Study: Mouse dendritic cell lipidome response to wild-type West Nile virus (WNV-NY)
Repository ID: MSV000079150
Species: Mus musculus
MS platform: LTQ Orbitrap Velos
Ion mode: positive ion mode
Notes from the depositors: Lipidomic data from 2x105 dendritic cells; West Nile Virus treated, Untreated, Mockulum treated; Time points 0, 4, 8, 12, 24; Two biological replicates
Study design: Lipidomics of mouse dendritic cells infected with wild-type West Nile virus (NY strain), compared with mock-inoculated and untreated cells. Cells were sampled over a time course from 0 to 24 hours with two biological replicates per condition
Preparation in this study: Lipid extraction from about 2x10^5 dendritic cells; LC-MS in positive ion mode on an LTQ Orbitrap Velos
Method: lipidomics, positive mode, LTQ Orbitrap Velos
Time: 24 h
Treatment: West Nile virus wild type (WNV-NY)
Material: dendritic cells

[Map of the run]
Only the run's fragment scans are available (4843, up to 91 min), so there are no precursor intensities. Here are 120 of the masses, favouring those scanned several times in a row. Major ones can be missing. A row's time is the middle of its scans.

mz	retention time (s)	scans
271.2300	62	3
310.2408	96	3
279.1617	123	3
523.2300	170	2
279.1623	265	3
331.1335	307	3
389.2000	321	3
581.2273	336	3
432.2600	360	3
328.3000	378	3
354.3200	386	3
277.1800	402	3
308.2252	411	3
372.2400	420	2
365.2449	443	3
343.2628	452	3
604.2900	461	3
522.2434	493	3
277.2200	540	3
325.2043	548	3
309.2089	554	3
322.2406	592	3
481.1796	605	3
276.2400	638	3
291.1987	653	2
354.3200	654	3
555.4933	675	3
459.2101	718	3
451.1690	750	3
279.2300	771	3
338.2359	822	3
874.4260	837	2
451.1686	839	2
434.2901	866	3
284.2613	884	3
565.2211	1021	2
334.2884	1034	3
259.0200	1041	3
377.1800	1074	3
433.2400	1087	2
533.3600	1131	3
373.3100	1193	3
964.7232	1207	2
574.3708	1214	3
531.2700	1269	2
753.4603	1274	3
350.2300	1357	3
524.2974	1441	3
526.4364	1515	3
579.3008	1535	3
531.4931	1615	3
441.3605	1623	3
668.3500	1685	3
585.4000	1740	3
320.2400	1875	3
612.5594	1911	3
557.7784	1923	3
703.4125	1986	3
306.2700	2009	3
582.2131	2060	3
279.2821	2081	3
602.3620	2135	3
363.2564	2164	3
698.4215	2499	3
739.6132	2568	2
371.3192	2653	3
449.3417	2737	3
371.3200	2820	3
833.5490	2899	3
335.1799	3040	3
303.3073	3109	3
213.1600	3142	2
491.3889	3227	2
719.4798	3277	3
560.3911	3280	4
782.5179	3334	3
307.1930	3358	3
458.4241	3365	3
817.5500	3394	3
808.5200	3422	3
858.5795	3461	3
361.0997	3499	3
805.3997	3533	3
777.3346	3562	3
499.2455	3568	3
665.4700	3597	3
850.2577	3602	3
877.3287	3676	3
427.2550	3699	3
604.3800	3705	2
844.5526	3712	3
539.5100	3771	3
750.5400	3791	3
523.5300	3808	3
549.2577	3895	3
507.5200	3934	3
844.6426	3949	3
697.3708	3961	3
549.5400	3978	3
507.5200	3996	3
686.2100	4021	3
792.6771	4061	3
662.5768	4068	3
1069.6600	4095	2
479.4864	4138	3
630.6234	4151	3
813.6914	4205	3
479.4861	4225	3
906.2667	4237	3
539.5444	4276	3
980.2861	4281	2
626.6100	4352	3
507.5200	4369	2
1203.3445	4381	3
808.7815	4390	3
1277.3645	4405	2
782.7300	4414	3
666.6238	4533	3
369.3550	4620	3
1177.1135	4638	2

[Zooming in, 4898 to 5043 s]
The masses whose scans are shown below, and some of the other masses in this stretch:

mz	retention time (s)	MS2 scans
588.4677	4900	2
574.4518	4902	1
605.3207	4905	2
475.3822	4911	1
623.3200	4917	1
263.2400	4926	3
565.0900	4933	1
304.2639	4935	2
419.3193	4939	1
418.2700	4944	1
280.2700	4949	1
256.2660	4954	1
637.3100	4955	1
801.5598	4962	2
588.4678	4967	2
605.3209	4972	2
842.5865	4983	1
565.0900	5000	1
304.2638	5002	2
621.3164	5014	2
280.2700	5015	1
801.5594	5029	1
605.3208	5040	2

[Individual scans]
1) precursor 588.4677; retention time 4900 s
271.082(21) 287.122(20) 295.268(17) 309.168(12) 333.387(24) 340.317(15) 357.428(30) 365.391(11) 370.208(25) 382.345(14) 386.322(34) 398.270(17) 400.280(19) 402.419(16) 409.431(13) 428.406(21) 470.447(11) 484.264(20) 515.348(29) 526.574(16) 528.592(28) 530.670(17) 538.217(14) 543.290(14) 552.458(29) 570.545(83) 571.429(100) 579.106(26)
Best ion formula, uncertain: C36H62NO5+. This scan alone may not settle the call.

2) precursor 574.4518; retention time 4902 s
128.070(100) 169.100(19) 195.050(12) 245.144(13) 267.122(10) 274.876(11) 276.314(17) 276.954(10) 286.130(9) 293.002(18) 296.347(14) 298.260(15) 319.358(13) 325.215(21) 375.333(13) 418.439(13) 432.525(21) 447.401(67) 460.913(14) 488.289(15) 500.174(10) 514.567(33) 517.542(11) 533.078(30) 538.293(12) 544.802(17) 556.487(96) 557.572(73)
Best ion formula, uncertain: C35H60NO5+. Much of the strong signal is not assigned to this ion.

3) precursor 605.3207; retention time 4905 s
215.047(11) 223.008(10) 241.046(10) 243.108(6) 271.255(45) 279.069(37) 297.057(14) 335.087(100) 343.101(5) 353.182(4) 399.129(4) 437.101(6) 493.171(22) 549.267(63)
Ion formula C33H51O6P2+; adduct and structure open. This scan alone may not settle the call.

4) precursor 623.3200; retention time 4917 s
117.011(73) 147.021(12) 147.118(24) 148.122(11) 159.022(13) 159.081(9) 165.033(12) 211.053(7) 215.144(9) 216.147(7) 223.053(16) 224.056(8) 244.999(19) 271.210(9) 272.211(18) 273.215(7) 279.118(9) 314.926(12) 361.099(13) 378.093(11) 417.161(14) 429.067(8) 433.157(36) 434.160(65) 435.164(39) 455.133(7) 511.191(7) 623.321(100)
By mass alone: 147.118 C11H15+.

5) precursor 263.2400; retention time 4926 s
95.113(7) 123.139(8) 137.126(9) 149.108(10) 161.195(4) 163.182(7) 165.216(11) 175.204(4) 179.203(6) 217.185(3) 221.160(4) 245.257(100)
Ion formula C18H31O+; adduct and structure open. This scan alone may not settle the call. Much of the strong signal is not assigned to this ion.

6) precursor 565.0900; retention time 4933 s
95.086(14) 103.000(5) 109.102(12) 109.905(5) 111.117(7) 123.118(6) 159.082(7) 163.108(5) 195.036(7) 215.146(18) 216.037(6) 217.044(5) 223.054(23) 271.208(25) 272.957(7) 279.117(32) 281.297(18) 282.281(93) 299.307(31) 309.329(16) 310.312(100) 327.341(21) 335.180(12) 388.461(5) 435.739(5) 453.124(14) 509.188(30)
By mass alone: 123.118 C9H15+, 111.117 C8H15+, 109.102 C8H13+, 95.086 C7H11+.

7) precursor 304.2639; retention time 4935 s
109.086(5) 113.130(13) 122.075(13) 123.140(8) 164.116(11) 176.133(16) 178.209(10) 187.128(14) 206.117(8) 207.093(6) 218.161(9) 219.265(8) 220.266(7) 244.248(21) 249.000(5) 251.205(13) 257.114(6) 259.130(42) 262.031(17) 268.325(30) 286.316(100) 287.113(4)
Ion formula C18H35NNaO+; adduct and structure open. This ion alone may not settle the call. Much of the strong signal is not assigned to this ion.

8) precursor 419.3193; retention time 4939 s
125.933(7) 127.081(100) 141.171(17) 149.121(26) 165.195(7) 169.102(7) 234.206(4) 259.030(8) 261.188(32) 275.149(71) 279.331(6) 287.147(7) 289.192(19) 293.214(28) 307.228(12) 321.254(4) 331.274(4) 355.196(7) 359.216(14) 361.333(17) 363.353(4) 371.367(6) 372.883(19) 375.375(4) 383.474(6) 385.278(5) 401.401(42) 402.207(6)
Best ion formula, uncertain: C26H43O4+. Much of the strong signal is not assigned to this ion.

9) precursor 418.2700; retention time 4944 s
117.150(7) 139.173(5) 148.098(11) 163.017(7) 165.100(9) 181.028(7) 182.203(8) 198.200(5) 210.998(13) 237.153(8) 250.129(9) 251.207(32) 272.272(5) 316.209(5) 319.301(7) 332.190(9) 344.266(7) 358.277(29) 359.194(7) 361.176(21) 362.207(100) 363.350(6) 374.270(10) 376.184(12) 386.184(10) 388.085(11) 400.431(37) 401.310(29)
Mass differences fit C4H8 to 362.207. By mass alone: 148.098 C6H14NO3+.

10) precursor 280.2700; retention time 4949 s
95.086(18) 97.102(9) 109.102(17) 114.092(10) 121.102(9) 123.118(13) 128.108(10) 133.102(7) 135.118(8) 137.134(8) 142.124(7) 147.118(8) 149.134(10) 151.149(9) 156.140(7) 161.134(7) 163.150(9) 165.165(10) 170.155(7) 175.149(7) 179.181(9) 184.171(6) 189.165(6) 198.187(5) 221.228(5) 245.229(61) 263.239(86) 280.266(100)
Unknown.

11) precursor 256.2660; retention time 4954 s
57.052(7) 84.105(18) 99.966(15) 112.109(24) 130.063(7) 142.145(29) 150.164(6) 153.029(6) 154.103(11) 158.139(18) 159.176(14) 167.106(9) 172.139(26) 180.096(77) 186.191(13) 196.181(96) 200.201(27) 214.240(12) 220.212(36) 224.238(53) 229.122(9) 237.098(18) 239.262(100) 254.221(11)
Best ion formula, uncertain: C16H34NO+.

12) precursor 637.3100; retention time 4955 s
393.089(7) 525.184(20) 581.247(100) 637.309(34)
Mass differences fit C4H8 to 581.247. Tentative formulas, best first: C33H49O10S+, score 0.17.

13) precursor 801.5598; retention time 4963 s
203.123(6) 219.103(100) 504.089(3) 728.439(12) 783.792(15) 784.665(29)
Tentatively Irganox 3114, CC(C)(C)c1cc(Cn2c(=O)n(Cc3cc(C(C)(C)C)c(O)c(C(C)(C)C)c3)c(=O)n(Cc3cc(C(C)(C)C)c(O)c(C(C)(C)C)c3)c2=O)cc(C(C)(C)C)c1O (C48H69N3O6, [M+NH4]+). This scan alone may not settle the call. Confidence 0.67.
Structure candidates for C48H69N3O6 [M+NH4]+, most likely first: Irganox 3114, CC(C)(C)c1cc(Cn2c(=O)n(Cc3cc(C(C)(C)C)c(O)c(C(C)(C)C)c3)c(=O)n(Cc3cc(C(C)(C)C)c(O)c(C(C)(C)C)c3)c2=O)cc(C(C)(C)C)c1O, p=67% | none of these, p=33%

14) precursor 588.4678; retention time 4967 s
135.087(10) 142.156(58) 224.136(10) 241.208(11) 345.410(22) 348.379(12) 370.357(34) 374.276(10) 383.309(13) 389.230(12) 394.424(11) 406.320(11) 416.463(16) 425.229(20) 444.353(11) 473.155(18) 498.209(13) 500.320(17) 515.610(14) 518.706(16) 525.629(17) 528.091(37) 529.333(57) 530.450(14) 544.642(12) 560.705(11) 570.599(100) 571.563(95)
Best ion formula, uncertain: C36H62NO5+. This scan alone may not settle the call. Much of the strong signal is not assigned to this ion.

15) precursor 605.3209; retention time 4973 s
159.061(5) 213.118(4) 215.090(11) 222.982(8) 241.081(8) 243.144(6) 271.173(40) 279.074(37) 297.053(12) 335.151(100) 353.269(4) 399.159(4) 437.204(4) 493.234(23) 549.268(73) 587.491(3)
Ion formula C33H51O6P2+; adduct and structure open. This scan alone may not settle the call.

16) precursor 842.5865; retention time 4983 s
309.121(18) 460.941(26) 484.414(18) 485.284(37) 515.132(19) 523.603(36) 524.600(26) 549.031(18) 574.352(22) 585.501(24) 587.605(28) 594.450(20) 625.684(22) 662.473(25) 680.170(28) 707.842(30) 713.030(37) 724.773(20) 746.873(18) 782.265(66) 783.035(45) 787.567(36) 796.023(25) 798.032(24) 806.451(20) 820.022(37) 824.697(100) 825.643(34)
Best ion formula, uncertain: C50H76N5O6+. This ion alone may not settle the call.

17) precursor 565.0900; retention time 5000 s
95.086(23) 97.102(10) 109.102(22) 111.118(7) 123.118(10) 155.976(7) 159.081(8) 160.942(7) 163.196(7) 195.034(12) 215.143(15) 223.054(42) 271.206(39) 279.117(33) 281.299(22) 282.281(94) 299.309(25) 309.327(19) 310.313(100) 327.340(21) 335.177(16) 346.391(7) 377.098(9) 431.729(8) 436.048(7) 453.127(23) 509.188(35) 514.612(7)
By mass alone: 123.118 C9H15+, 111.118 C8H15+, 109.102 C8H13+, 97.102 C7H13+, 95.086 C7H11+.

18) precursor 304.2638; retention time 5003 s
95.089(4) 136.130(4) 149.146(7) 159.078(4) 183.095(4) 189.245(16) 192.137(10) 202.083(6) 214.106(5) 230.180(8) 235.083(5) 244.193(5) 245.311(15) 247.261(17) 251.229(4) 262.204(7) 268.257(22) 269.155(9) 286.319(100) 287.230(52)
Ion formula C18H35NNaO+; adduct and structure open. This ion alone may not settle the call. Much of the strong signal is not assigned to this ion.

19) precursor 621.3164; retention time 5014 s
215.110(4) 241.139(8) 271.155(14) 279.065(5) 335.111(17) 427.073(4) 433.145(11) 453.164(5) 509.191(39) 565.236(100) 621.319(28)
Ion formula C33H51O7P2+; adduct and structure open. This scan alone may not settle the call.

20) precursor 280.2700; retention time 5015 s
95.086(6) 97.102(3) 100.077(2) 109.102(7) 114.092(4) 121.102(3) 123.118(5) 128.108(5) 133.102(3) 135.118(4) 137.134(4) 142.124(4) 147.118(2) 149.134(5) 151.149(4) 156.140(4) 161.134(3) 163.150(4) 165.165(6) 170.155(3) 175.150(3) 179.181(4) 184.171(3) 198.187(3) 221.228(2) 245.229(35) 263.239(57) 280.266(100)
Unassigned.

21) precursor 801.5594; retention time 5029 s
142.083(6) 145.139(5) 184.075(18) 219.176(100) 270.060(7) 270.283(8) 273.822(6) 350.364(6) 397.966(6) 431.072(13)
Likely Irganox 3114, CC(C)(C)c1cc(Cn2c(=O)n(Cc3cc(C(C)(C)C)c(O)c(C(C)(C)C)c3)c(=O)n(Cc3cc(C(C)(C)C)c(O)c(C(C)(C)C)c3)c2=O)cc(C(C)(C)C)c1O (C48H69N3O6, [M+NH4]+). Confidence 0.75.
Structure candidates for C48H69N3O6 [M+NH4]+, most likely first: Irganox 3114, CC(C)(C)c1cc(Cn2c(=O)n(Cc3cc(C(C)(C)C)c(O)c(C(C)(C)C)c3)c(=O)n(Cc3cc(C(C)(C)C)c(O)c(C(C)(C)C)c3)c2=O)cc(C(C)(C)C)c1O, p=75% | none of these, p=25%

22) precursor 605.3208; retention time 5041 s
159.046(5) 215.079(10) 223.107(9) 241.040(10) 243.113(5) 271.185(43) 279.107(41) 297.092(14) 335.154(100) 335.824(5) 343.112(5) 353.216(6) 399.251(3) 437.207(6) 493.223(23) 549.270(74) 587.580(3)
Ion formula C33H51O6P2+; adduct and structure open. This scan alone may not settle the call.

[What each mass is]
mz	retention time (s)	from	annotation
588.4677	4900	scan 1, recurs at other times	tentatively C36H62NO5+ (perhaps background, or a peak's tail)
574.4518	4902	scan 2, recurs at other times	tentatively C35H60NO5+ (the spectrum may be mixed) (perhaps background, or a peak's tail)
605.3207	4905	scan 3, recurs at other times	probably C33H51O6P2+ (perhaps background, or a peak's tail)
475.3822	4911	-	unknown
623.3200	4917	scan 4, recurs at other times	unknown (perhaps background, or a peak's tail)
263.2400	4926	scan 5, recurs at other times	probably C18H31O+ (the spectrum may be mixed) (perhaps background, or a peak's tail)
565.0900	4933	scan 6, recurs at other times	unknown (perhaps background, or a peak's tail)
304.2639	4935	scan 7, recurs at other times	probably C18H35NNaO+ (the spectrum may be mixed) (perhaps background, or a peak's tail)
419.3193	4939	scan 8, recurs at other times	tentatively C26H43O4+ (the spectrum may be mixed) (perhaps background, or a peak's tail)
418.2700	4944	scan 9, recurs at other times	unknown (perhaps background, or a peak's tail)
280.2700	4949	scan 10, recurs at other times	unknown (perhaps background, or a peak's tail)
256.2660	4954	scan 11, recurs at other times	tentatively C16H34NO+ (perhaps background, or a peak's tail)
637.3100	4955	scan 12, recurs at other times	unknown (perhaps background, or a peak's tail)
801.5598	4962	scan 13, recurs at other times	tentatively Irganox 3114, C48H69N3O6 [M+NH4]+, usually a lab contaminant (perhaps background, or a peak's tail)
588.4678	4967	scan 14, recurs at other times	tentatively C36H62NO5+ (the spectrum may be mixed) (perhaps background, or a peak's tail)
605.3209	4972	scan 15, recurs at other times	probably C33H51O6P2+ (perhaps background, or a peak's tail)
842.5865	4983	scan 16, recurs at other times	tentatively C50H76N5O6+ (perhaps background, or a peak's tail)
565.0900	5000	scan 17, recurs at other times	unknown (perhaps background, or a peak's tail)
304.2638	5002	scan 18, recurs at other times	probably C18H35NNaO+ (the spectrum may be mixed) (perhaps background, or a peak's tail)
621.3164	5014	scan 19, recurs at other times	probably C33H51O7P2+ (perhaps background, or a peak's tail)
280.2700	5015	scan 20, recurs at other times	unknown (perhaps background, or a peak's tail)
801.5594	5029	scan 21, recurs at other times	likely Irganox 3114, C48H69N3O6 [M+NH4]+, usually a lab contaminant (perhaps background, or a peak's tail)
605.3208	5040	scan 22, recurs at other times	probably C33H51O6P2+ (perhaps background, or a peak's tail)